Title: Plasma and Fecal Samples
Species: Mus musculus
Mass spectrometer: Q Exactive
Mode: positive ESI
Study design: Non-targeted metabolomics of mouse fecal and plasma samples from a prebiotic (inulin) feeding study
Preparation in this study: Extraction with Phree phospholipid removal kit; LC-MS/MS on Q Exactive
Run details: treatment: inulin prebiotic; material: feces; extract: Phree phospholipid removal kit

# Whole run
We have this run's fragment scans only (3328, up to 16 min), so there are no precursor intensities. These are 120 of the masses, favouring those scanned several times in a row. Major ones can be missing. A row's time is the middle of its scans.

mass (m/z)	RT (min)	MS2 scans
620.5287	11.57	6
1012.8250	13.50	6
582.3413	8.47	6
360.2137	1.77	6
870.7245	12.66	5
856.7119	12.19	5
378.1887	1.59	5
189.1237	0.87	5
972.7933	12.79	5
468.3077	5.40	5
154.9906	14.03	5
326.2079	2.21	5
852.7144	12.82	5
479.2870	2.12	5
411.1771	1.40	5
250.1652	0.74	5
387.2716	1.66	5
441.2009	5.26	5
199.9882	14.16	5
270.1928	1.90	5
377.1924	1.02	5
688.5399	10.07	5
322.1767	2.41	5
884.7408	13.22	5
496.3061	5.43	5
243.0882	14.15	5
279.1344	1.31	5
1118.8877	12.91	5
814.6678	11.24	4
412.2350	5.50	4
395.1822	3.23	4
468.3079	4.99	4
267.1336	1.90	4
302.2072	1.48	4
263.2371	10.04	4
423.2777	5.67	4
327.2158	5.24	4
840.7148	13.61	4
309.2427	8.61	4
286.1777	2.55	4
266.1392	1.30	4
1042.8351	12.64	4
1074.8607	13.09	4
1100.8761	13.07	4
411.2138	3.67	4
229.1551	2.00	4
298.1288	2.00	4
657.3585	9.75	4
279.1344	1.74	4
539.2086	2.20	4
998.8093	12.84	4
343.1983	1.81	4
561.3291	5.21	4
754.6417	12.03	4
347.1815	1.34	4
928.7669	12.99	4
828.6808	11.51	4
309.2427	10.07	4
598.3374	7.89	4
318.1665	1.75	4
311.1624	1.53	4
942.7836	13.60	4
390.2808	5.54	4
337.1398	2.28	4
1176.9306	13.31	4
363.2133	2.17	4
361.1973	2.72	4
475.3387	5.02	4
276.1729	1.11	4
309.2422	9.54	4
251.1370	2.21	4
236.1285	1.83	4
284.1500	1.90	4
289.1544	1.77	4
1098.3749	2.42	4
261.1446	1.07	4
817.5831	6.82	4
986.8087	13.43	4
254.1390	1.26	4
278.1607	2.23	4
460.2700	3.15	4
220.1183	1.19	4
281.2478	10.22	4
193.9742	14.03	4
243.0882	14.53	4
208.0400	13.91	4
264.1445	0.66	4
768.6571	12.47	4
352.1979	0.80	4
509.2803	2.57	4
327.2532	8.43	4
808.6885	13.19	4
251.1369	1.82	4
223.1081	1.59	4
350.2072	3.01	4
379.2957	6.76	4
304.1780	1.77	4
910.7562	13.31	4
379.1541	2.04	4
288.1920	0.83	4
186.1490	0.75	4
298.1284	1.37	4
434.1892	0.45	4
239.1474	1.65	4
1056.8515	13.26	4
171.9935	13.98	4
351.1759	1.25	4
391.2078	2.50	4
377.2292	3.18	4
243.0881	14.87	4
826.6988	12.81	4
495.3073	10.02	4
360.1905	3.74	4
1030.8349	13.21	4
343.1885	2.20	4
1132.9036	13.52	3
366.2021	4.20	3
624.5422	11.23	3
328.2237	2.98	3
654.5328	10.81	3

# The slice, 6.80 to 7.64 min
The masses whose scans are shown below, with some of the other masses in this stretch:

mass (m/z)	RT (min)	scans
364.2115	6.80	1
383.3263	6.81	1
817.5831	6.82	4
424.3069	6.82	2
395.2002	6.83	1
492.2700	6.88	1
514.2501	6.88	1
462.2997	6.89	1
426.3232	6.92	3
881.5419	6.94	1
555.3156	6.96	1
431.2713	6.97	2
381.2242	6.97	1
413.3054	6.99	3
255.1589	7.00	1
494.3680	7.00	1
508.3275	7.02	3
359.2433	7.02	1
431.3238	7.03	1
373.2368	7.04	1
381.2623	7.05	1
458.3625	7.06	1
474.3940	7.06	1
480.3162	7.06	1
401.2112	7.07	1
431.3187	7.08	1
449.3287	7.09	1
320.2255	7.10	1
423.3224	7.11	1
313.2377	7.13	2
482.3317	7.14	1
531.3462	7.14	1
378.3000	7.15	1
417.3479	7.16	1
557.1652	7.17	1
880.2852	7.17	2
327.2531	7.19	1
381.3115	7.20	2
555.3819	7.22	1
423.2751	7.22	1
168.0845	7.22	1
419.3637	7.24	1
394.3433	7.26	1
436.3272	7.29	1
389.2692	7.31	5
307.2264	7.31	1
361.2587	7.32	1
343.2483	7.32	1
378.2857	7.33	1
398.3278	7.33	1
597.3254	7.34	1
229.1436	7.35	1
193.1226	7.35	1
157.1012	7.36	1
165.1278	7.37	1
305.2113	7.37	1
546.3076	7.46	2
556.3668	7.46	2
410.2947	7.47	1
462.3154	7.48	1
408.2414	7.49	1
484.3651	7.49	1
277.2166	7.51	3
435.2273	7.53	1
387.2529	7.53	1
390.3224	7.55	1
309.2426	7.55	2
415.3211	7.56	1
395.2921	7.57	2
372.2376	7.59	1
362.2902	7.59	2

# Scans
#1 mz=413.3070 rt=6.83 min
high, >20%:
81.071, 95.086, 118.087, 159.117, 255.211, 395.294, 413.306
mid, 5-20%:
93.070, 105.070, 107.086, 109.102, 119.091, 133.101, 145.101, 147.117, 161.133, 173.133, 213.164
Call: Composition C27H41O3+; not identified further.
Candidates, with the chance of each:
Calcipotriol, C=C1C(=CC=C2CCCC3(C)C2CCC3C(C)C=CC(O)C2CC2)CC(O)CC1O as [M+H]+ (0.07)
CC(CCC(O)C(C)C(=O)O)C1CCC2C3C(O)C=C4CC(O)CCC4(C)C3CCC12C as [M+H-2H2O]+ (0.03)
none of these (0.90)
Assigned peaks:
413.306 C27H41O3+ (precursor)
395.294 C27H39O2+ (H2O lost)
255.211 C19H27+
213.164 C16H21+
173.133 C13H17+
161.133 C12H17+
159.117 C12H15+
147.117 C11H15+
145.101 C11H13+
133.101 C10H13+
109.102 C8H13+
107.086 C8H11+
105.070 C8H9+
95.086 C7H11+
93.070 C7H9+
81.071 C6H9+

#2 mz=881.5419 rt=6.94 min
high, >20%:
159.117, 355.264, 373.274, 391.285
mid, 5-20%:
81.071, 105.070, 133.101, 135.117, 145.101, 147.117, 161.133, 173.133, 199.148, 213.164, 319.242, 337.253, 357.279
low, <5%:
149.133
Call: Ion formula probably C49H78NaO12+. This ion alone may not settle the call.
Assigned peaks:
373.274 C24H37O3+
357.279 C24H37O2+
355.264 C24H35O2+
337.253 C24H33O+
319.242 C24H31+
213.164 C16H21+
199.148 C15H19+
173.133 C13H17+
161.133 C12H17+
159.117 C12H15+
147.117 C11H15+
145.101 C11H13+
135.117 C10H15+
133.101 C10H13+
105.070 C8H9+
81.071 C6H9+

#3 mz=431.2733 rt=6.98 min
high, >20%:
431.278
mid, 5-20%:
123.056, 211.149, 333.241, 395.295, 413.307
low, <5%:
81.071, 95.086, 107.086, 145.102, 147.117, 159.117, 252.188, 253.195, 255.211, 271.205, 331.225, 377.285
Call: By mass alone: 159.117 C12H15+, 147.117 C11H15+, 145.102 C11H13+, 123.056 C6H7N2O+, 107.086 C8H11+, 95.086 C7H11+, 81.071 C6H9+. No formula scored well. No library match.

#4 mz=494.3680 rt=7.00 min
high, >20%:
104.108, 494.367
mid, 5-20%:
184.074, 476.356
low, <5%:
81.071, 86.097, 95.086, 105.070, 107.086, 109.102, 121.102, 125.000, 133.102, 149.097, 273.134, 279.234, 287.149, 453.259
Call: Neutral losses: H2O to 476.356. By mass alone: 149.097 C10H13O+, 133.102 C10H13+, 121.102 C9H13+, 109.102 C8H13+, 107.086 C8H11+, 105.070 C8H9+, 104.108 C5H14NO+, 95.086 C7H11+, 86.097 C5H12N+, 81.071 C6H9+. Commonly read as 104.108 (choline), though other structures fit. No formula scored well. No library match.

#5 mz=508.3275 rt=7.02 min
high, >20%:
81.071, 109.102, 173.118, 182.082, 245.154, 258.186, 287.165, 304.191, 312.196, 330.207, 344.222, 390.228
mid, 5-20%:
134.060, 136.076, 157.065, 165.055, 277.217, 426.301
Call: Ranked ion formulas (unconfirmed): C28H46NO7+, score 0.77. If C28H46NO7+: assigned ions: 426.301 C27H40NO3+, 390.228 C22H32NO5+, 344.222 C21H30NO3+, 330.207 C20H28NO3+, 304.191 C18H26NO3+, 287.165 C18H23O3+, 277.217 C18H29O2+, 258.186 C17H24NO+, 245.154 C16H21O2+, 182.082 C9H12NO3+, 173.118 C9H17O3+, 165.055 C9H9O3+, 157.065 C11H9O+, 136.076 C8H10NO+, 134.060 C8H8NO+, 109.102 C8H13+, 81.071 C6H9+. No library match.

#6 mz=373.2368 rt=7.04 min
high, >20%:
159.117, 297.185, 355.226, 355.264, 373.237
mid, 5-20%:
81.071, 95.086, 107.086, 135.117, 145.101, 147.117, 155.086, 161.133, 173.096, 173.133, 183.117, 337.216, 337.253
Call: Ion formula probably C21H34NaO4+.
Candidates for C21H34O4 [M+Na]+, with the chance of each:
Tetrahydrocorticosterone, CC12CC(O)C3C(CCC4CC(O)CCC43C)C1CCC2C(=O)CO (0.38)
none of these (0.62)
Assigned peaks:
373.237 C21H34NaO4+ (precursor)
355.226 C21H32NaO3+ (H2O lost)
183.117 C14H15+
173.133 C13H17+
173.096 C12H13O+
161.133 C12H17+
159.117 C12H15+
155.086 C12H11+
147.117 C11H15+
145.101 C11H13+
135.117 C10H15+
107.086 C8H11+
95.086 C7H11+
81.071 C6H9+

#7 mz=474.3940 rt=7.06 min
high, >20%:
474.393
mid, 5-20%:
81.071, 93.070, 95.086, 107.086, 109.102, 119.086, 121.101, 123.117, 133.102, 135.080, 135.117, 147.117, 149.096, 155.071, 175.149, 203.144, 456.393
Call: Composition C30H52NO3+; not identified further.
Assigned peaks:
474.393 C30H52NO3+ (precursor)
203.144 C14H19O+
175.149 C13H19+
155.071 C8H11O3+
149.096 C10H13O+
147.117 C11H15+
135.117 C10H15+
135.080 C9H11O+
133.102 C10H13+
123.117 C9H15+
121.101 C9H13+
119.086 C9H11+
109.102 C8H13+
107.086 C8H11+
95.086 C7H11+
93.070 C7H9+
81.071 C6H9+

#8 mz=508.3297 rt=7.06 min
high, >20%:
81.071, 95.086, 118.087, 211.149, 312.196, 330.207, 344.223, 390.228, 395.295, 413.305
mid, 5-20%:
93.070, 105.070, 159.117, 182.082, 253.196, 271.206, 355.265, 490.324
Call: By mass alone: 159.117 C12H15+, 118.087 C5H12NO2+, 105.070 C8H9+, 95.086 C7H11+, 93.070 C7H9+, 81.071 C6H9+. Ranked ion formulas (unconfirmed): C28H46NO7+, score 0.13. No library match.

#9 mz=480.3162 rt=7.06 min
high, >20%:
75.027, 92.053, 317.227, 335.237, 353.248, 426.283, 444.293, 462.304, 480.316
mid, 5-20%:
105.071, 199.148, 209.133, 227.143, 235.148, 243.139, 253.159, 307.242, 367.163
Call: Likely formula C27H45NO4S ([M+H]+, ion C27H46NO4S+). Class: Steroids and steroid derivatives.
Candidates for C27H45NO4S [M+H]+, with the chance of each:
CSCCNC(=O)CCC(C)C1CCC2C3C(O)CC4CC(O)CCC4(C)C3CC(=O)C12C (in silico) (0.14)
none of these (0.86)
Assigned peaks:
480.316 C27H46NO4S+ (precursor)
462.304 C27H44NO3S+ (H2O lost)
444.293 C27H42NO2S+ (2 H2O lost)
426.283 C27H40NOS+ (3 H2O lost)
353.248 C24H33O2+
335.237 C24H31O+
317.227 C24H29+
253.159 C18H21O+
243.139 C16H19O2+
235.148 C18H19+
227.143 C16H19O+
209.133 C16H17+
199.148 C15H19+
105.071 C8H9+
92.053 C3H10NS+
75.027 C3H7S+

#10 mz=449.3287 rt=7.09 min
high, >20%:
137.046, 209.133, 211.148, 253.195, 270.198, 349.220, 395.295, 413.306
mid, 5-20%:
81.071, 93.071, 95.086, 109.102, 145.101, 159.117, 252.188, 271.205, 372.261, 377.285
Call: Composition C27H45O5+; not identified further. Class: Steroids and steroid derivatives.
Candidates, with the chance of each:
CC(CCCC(C)C1C(O)CC2C3C(O)CC4CC(O)CCC4(C)C3CC(O)C21C)C(=O)O as [M+H-H2O]+ (0.15)
7beta,12alpha-Dihydroxy-3-oxo-5beta-cholestan-26-oic acid, CC(CCCC(C)C1CCC2C3C(O)CC4CC(=O)CCC4(C)C3CC(O)C12C)C(=O)O as [M+H]+ (0.07)
none of these (0.78)
Assigned peaks:
413.306 C27H41O3+ (2 H2O lost)
395.295 C27H39O2+ (3 H2O lost)
377.285 C27H37O+
271.205 C19H27O+
270.198 C19H26O+•
211.148 C16H19+
209.133 C16H17+
159.117 C12H15+
145.101 C11H13+
109.102 C8H13+
95.086 C7H11+
93.071 C7H9+
81.071 C6H9+

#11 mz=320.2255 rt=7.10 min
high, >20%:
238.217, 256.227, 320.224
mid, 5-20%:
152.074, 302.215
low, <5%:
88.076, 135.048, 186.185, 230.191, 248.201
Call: Ion formula probably C16H34NO3S+.
Assigned peaks:
320.224 C16H34NO3S+ (precursor)
302.215 C16H32NO2S+ (H2O lost)
256.227 C15H30NO2+ (CH4OS lost)
238.217 C15H28NO+
152.074 C5H14NO2S+

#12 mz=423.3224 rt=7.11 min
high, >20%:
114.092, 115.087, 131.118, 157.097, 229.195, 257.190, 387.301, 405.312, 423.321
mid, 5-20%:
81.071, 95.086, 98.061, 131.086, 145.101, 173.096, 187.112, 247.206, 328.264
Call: Likely formula C24H42N2O4 ([M+H]+, ion C24H43N2O4+).
Assigned peaks:
423.321 C24H43N2O4+ (precursor)
405.312 C24H41N2O3+ (H2O lost)
387.301 C24H39N2O2+ (2 H2O lost)
328.264 C22H34NO+
247.206 C17H27O+
229.195 C17H25+
187.112 C13H15O+
173.096 C12H13O+
157.097 C7H13N2O2+
145.101 C11H13+
131.118 C6H15N2O+
131.086 C10H11+
115.087 C5H11N2O+
114.092 C6H12NO+
98.061 C5H8NO+
95.086 C7H11+
81.071 C6H9+

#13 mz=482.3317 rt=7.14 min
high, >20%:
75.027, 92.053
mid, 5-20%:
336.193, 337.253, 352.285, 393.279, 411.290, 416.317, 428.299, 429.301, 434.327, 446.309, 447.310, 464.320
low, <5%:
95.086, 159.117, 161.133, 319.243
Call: Tentatively CSCCNC(=O)CCC(C)C1CCC2C3C(O)C(O)C4CC(O)CCC4(C)C3CCC12C (C27H47NO4S, [M+H]+). Class: Steroids and steroid derivatives.
Candidates for C27H47NO4S [M+H]+, with the chance of each:
CSCCNC(=O)CCC(C)C1CCC2C3C(O)C(O)C4CC(O)CCC4(C)C3CCC12C (0.56)
CSCCNC(=O)CCC(C)C1CCC2C3C(O)CC4CC(O)CCC4(C)C3CC(O)C12C (0.17)
none of these (0.27)
Assigned peaks:
464.320 C27H46NO3S+ (H2O lost)
446.309 C27H44NO2S+ (2 H2O lost)
434.327 C26H44NO4+ (CH4S lost)
428.299 C27H42NOS+ (3 H2O lost)
416.317 C26H42NO3+
352.285 C21H38NO3+
337.253 C24H33O+
319.243 C24H31+
161.133 C12H17+
159.117 C12H15+
95.086 C7H11+
92.053 C3H10NS+
75.027 C3H7S+

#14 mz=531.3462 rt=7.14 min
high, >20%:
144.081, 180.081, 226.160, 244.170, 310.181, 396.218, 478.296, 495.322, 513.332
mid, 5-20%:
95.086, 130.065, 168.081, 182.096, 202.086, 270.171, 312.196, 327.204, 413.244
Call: By mass alone: 144.081 C10H10N+, 130.065 C9H8N+, 95.086 C7H11+. No formula scored well. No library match.

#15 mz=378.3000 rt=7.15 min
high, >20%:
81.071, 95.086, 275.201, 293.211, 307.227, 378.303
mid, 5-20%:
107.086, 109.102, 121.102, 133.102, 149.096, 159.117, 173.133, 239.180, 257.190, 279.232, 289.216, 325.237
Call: Ion formula probably C23H40NO3+.
Assigned peaks:
378.303 C23H40NO3+ (precursor)
307.227 C19H31O3+ (C4H9N lost)
293.211 C18H29O3+ (C5H11N lost)
289.216 C19H29O2+ (C4H11NO lost)
279.232 C18H31O2+ (C5H9NO lost)
275.201 C18H27O2+
173.133 C13H17+
159.117 C12H15+
149.096 C10H13O+
133.102 C10H13+
121.102 C9H13+
109.102 C8H13+
107.086 C8H11+
95.086 C7H11+
81.071 C6H9+

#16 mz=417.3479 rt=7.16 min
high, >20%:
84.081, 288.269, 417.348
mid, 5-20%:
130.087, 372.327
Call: Ion C26H45N2O2+; neutral C26H44N2O2, RDBE 6; structure open.
Assigned peaks:
417.348 C26H45N2O2+ (precursor)
372.327 C25H42NO+ (CH3NO lost)
288.269 C20H34N+
130.087 C6H12NO2+
84.081 C5H10N+

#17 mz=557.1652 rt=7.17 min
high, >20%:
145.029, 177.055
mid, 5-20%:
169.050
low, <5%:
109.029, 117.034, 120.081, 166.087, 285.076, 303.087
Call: Composition C28H29O12+; not identified further. Class: Cinnamic acids and derivatives.
Assigned peaks:
177.055 C10H9O3+
169.050 C8H9O4+
145.029 C9H5O2+

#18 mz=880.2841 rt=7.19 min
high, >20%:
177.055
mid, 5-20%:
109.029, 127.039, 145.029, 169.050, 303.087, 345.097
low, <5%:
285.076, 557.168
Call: [M+NH4]+ of C40H46O21; a weak lead is COc1cc(C=CC(=O)OCC2OC(COC(C)=O)(OC3OC(COC(C)=O)C(O)C(OC(C)=O)C3OC(C)=O)C(OC(=O)C=Cc3ccc(O)c(OC)c3)C2O)ccc1O or something close to it. Class: Carboxylic acids and derivatives.
Assigned peaks:
345.097 C18H17O7+
303.087 C16H15O6+
177.055 C10H9O3+
169.050 C8H9O4+
145.029 C9H5O2+
127.039 C6H7O3+
109.029 C6H5O2+

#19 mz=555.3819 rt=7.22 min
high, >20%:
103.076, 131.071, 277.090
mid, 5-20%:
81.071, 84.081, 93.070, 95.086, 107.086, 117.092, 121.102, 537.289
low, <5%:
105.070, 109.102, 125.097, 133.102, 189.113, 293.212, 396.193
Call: By mass alone: 131.071 C6H11O3+, 121.102 C9H13+, 117.092 C6H13O2+, 107.086 C8H11+, 103.076 C5H11O2+, 95.086 C7H11+, 93.070 C7H9+, 84.081 C5H10N+, 81.071 C6H9+. Ranked ion formulas (unconfirmed): C30H55N2O5S+, score 0.10. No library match.

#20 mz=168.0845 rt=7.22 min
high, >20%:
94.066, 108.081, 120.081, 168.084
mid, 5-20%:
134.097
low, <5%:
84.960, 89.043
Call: Ion formula probably C9H14NS+.
Candidates, with the chance of each:
3-(3-methylsulfanylpropyl)pyridine, CSCCCc1cccnc1 as [M+H]+ (0.14)
[1-(3-methylsulfanylpropyl)pyrrol-2-yl]methanol, CSCCCn1cccc1CO as [M+H-H2O]+ (0.06)
none of these (0.80)
Assigned peaks:
168.084 C9H14NS+ (precursor)
134.097 C9H12N+ (H2S lost)
120.081 C8H10N+ (CH4S lost)
108.081 C7H10N+ (C2H4S lost)
94.066 C6H8N+ (C3H6S lost)
89.043 C4H9S+ (C5H5N lost)

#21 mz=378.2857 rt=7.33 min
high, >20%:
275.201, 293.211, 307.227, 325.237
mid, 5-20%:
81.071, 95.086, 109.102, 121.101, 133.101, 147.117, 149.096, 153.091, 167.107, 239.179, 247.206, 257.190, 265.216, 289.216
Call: Likely formula C19H36O6 ([M+NH4]+, ion C19H40NO6+). Class: Fatty Acyls.
Assigned peaks:
325.237 C19H33O4+ (2 H2O + NH3 lost)
307.227 C19H31O3+
293.211 C18H29O3+
289.216 C19H29O2+
275.201 C18H27O2+
265.216 C17H29O2+
247.206 C17H27O+
167.107 C10H15O2+
153.091 C9H13O2+
149.096 C10H13O+
147.117 C11H15+
133.101 C10H13+
121.101 C9H13+
109.102 C8H13+
95.086 C7H11+
81.071 C6H9+

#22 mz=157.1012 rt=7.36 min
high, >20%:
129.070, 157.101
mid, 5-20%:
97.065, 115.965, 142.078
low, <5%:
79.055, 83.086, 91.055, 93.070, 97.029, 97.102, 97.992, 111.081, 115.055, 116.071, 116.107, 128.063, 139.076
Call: Composition C12H13+; not identified further.
Assigned peaks:
157.101 C12H13+ (precursor)
142.078 C11H10+•
129.070 C10H9+ (C2H4 lost)
115.055 C9H7+ (C3H6 lost)
93.070 C7H9+ (C5H4 lost)
91.055 C7H7+ (C5H6 lost)
79.055 C6H7+ (C6H6 lost)

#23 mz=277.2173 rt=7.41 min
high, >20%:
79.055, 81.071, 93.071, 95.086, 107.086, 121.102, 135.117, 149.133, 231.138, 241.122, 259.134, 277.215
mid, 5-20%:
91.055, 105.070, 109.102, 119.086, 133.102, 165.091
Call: By mass alone: 149.133 C11H17+, 135.117 C10H15+, 133.102 C10H13+, 121.102 C9H13+, 119.086 C9H11+, 109.102 C8H13+, 107.086 C8H11+, 105.070 C8H9+, 95.086 C7H11+, 93.071 C7H9+, 91.055 C7H7+, 81.071 C6H9+, 79.055 C6H7+. Commonly read as 91.055 (benzyl or tropylium), though other structures fit. No formula scored well. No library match.

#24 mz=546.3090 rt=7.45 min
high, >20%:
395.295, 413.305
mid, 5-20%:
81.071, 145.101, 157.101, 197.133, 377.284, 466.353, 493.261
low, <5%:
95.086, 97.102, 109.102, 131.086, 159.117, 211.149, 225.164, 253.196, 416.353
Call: Likely formula C27H44O8S ([M+NH4]+, ion C27H48NO8S+).

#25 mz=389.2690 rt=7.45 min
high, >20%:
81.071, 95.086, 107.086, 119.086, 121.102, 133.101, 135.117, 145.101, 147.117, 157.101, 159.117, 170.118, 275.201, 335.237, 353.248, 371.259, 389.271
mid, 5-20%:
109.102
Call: Composition C24H37O4+; not identified further. Class: Steroids and steroid derivatives.
Assigned peaks:
389.271 C24H37O4+ (precursor)
371.259 C24H35O3+ (H2O lost)
353.248 C24H33O2+ (2 H2O lost)
335.237 C24H31O+ (3 H2O lost)
275.201 C18H27O2+
159.117 C12H15+
157.101 C12H13+
147.117 C11H15+
145.101 C11H13+
135.117 C10H15+
133.101 C10H13+
121.102 C9H13+
119.086 C9H11+
109.102 C8H13+
107.086 C8H11+
95.086 C7H11+
81.071 C6H9+

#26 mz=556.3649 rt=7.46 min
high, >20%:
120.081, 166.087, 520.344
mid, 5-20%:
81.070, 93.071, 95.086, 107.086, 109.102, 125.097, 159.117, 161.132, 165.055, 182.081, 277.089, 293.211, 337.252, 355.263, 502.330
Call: Phe-CA, CC(CCC(=O)NC(Cc1ccccc1)C(=O)O)C1CCC2C3C(O)CC4CC(O)CCC4(C)C3CC(O)C12C or a close isomer (C33H49NO6, [M+H]+). Class: Steroids and steroid derivatives.
Assigned peaks:
520.344 C33H46NO4+ (2 H2O lost)
355.263 C24H35O2+
337.252 C24H33O+
293.211 C18H29O3+
182.081 C9H12NO3+
166.087 C9H12NO2+
165.055 C9H9O3+
161.132 C12H17+
159.117 C12H15+
125.097 C8H13O+
120.081 C8H10N+
109.102 C8H13+
107.086 C8H11+
95.086 C7H11+
93.071 C7H9+
81.070 C6H9+

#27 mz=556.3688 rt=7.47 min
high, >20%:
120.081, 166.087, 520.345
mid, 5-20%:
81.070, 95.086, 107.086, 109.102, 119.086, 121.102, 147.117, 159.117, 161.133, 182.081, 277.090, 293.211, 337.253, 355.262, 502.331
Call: By mass alone: 161.133 C12H17+, 159.117 C12H15+, 147.117 C11H15+, 121.102 C9H13+, 120.081 C8H10N+, 119.086 C9H11+, 109.102 C8H13+, 107.086 C8H11+, 95.086 C7H11+, 81.070 C6H9+. Commonly read as 120.081 (phenylalanine immonium), though other structures fit. No formula scored well. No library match. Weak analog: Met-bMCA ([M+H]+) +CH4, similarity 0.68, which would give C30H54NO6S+.

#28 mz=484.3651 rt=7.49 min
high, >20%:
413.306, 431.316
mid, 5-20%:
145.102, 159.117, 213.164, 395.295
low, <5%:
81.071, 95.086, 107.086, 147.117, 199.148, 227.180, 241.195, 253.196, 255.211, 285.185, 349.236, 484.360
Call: Likely formula C27H46O6 ([M+NH4]+, ion C27H50NO6+). Class: Steroids and steroid derivatives.
Candidates for C27H46O6 [M+NH4]+, with the chance of each:
CC(CCC(O)C(C)C(=O)O)C1CCC2C3C(O)CC4CC(O)CCC4(C)C3CC(O)C12C (0.24)
CC(CCCC(CO)C(=O)O)C1CCC2C3C(O)CC4CC(O)CCC4(C)C3CC(O)C12C (0.13)
CC(CC(O)CC(C)C1CCC2C3C(O)CC4CC(O)CCC4(C)C3CC(O)C12C)C(=O)O (0.04)
CC(CCCC(C)C1CCC2C3C(O)CC4CC(O)C(O)CC4(C)C3CC(O)C12C)C(=O)O (0.03)
none of these (0.56)
Assigned peaks:
484.360 C27H50NO6+ (precursor)
431.316 C27H43O4+ (2 H2O + NH3 lost)
413.306 C27H41O3+
395.295 C27H39O2+
227.180 C17H23+
213.164 C16H21+
159.117 C12H15+
145.102 C11H13+
95.086 C7H11+

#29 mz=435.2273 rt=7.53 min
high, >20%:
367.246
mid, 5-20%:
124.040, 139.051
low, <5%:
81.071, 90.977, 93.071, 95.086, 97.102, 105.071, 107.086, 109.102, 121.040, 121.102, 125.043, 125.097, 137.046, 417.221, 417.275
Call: By mass alone: 139.051 C6H7N2O2+, 124.040 C6H6NO2+. No formula scored well. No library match.

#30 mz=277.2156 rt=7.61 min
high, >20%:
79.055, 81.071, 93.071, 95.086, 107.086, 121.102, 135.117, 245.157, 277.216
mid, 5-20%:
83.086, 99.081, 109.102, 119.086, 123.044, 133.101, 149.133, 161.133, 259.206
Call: Composition C18H29O2+; not identified further.
Assigned peaks:
277.216 C18H29O2+ (precursor)
259.206 C18H27O+ (H2O lost)
161.133 C12H17+
149.133 C11H17+
135.117 C10H15+
133.101 C10H13+
123.044 C7H7O2+
121.102 C9H13+
119.086 C9H11+
109.102 C8H13+
107.086 C8H11+
99.081 C6H11O+
95.086 C7H11+
93.071 C7H9+
83.086 C6H11+
81.071 C6H9+
79.055 C6H7+

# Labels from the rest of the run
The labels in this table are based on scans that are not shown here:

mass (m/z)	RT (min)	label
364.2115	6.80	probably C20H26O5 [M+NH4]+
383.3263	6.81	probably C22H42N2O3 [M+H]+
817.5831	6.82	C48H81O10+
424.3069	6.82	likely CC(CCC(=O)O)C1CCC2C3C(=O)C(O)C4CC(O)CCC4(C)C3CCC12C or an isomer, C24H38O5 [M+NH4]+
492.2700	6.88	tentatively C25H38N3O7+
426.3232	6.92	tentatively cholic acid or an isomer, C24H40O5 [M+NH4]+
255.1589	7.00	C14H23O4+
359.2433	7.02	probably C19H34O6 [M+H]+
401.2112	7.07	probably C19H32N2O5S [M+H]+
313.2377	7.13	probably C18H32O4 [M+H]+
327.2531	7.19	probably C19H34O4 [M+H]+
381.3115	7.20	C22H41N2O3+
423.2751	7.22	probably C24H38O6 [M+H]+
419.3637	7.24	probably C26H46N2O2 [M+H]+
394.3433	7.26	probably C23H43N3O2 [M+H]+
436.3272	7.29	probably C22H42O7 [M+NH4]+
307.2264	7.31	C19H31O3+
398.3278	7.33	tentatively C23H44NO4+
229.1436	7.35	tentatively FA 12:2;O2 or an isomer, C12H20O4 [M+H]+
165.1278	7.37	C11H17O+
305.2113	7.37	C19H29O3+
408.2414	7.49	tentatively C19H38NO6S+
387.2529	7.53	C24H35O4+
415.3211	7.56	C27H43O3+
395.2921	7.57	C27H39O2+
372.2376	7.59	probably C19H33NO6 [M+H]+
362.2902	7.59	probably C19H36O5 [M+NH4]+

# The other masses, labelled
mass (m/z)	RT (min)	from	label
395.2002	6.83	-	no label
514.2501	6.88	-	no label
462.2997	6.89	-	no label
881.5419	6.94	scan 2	tentatively C49H78NaO12+
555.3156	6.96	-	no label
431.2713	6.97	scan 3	no label
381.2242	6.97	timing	probably [M+Na]+ of the molecule that gives 359.2433 (C19H34O6)
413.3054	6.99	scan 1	C27H41O3+
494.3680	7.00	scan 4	no label
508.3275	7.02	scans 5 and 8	no label
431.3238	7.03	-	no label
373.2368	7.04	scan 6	tentatively C21H34NaO4+
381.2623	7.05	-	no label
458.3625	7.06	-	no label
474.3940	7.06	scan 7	C30H52NO3+
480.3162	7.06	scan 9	probably C27H45NO4S [M+H]+
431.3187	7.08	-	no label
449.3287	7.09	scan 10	C27H45O5+
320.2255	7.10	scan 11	tentatively C16H34NO3S+
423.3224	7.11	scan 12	probably C24H42N2O4 [M+H]+
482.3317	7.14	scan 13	tentatively CSCCNC(=O)CCC(C)C1CCC2C3C(O)C(O)C4CC(O)CCC4(C)C3CCC12C, C27H47NO4S [M+H]+
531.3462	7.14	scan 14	no label
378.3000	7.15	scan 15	tentatively C23H40NO3+
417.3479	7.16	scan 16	C26H45N2O2+
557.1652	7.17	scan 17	C28H29O12+
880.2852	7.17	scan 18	tentatively COc1cc(C=CC(=O)OCC2OC(COC(C)=O)(OC3OC(COC(C)=O)C(O)C(OC(C)=O)C3OC(C)=O)C(OC(=O)C=Cc3ccc(O)c(OC)c3)C2O)ccc1O or an isomer, C40H46O21 [M+NH4]+
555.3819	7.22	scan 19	no label
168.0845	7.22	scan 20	tentatively C9H14NS+
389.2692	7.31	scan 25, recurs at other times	C24H37O4+ (perhaps background, or a peak's tail)
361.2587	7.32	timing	probably [M+H]+ of the molecule that gives 378.2857 (C19H36O6)
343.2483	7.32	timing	probably [M+H-H2O]+ of the molecule that gives 378.2857 (C19H36O6)
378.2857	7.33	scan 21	probably C19H36O6 [M+NH4]+
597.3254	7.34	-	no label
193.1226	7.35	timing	probably [M+H-2H2O]+ of the molecule that gives 229.1436 (tentatively FA 12:2;O2 or an isomer)
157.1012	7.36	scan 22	C12H13+
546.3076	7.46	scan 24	probably C27H44O8S [M+NH4]+
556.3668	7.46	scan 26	Phe-CA or an isomer, C33H49NO6 [M+H]+
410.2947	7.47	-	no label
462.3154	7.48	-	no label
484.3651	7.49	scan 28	probably C27H46O6 [M+NH4]+
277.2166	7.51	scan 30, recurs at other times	C18H29O2+ (perhaps background, or a peak's tail)
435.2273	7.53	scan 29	no label
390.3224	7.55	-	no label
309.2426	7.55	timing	probably [M+H-2H2O]+ of the molecule that gives 362.2902 (C19H36O5)

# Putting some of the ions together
- At 7.02 min, 2 masses probably come from one molecule, C19H34O6: 359.2433 [M+H]+ and 381.2242 [M+Na]+.
- At 7.33 min, 3 masses probably come from one molecule, C19H36O6: 378.2857 [M+NH4]+, 361.2587 [M+H]+ and 343.2483 [M+H-H2O]+.
- At 7.35 min, 2 masses probably come from one molecule, tentatively FA 12:2;O2 or an isomer (C12H20O4): 229.1436 [M+H]+ and 193.1226 [M+H-2H2O]+.
- At 7.59 min, 2 masses probably come from one molecule, C19H36O5: 362.2902 [M+NH4]+ and 309.2426 [M+H-2H2O]+.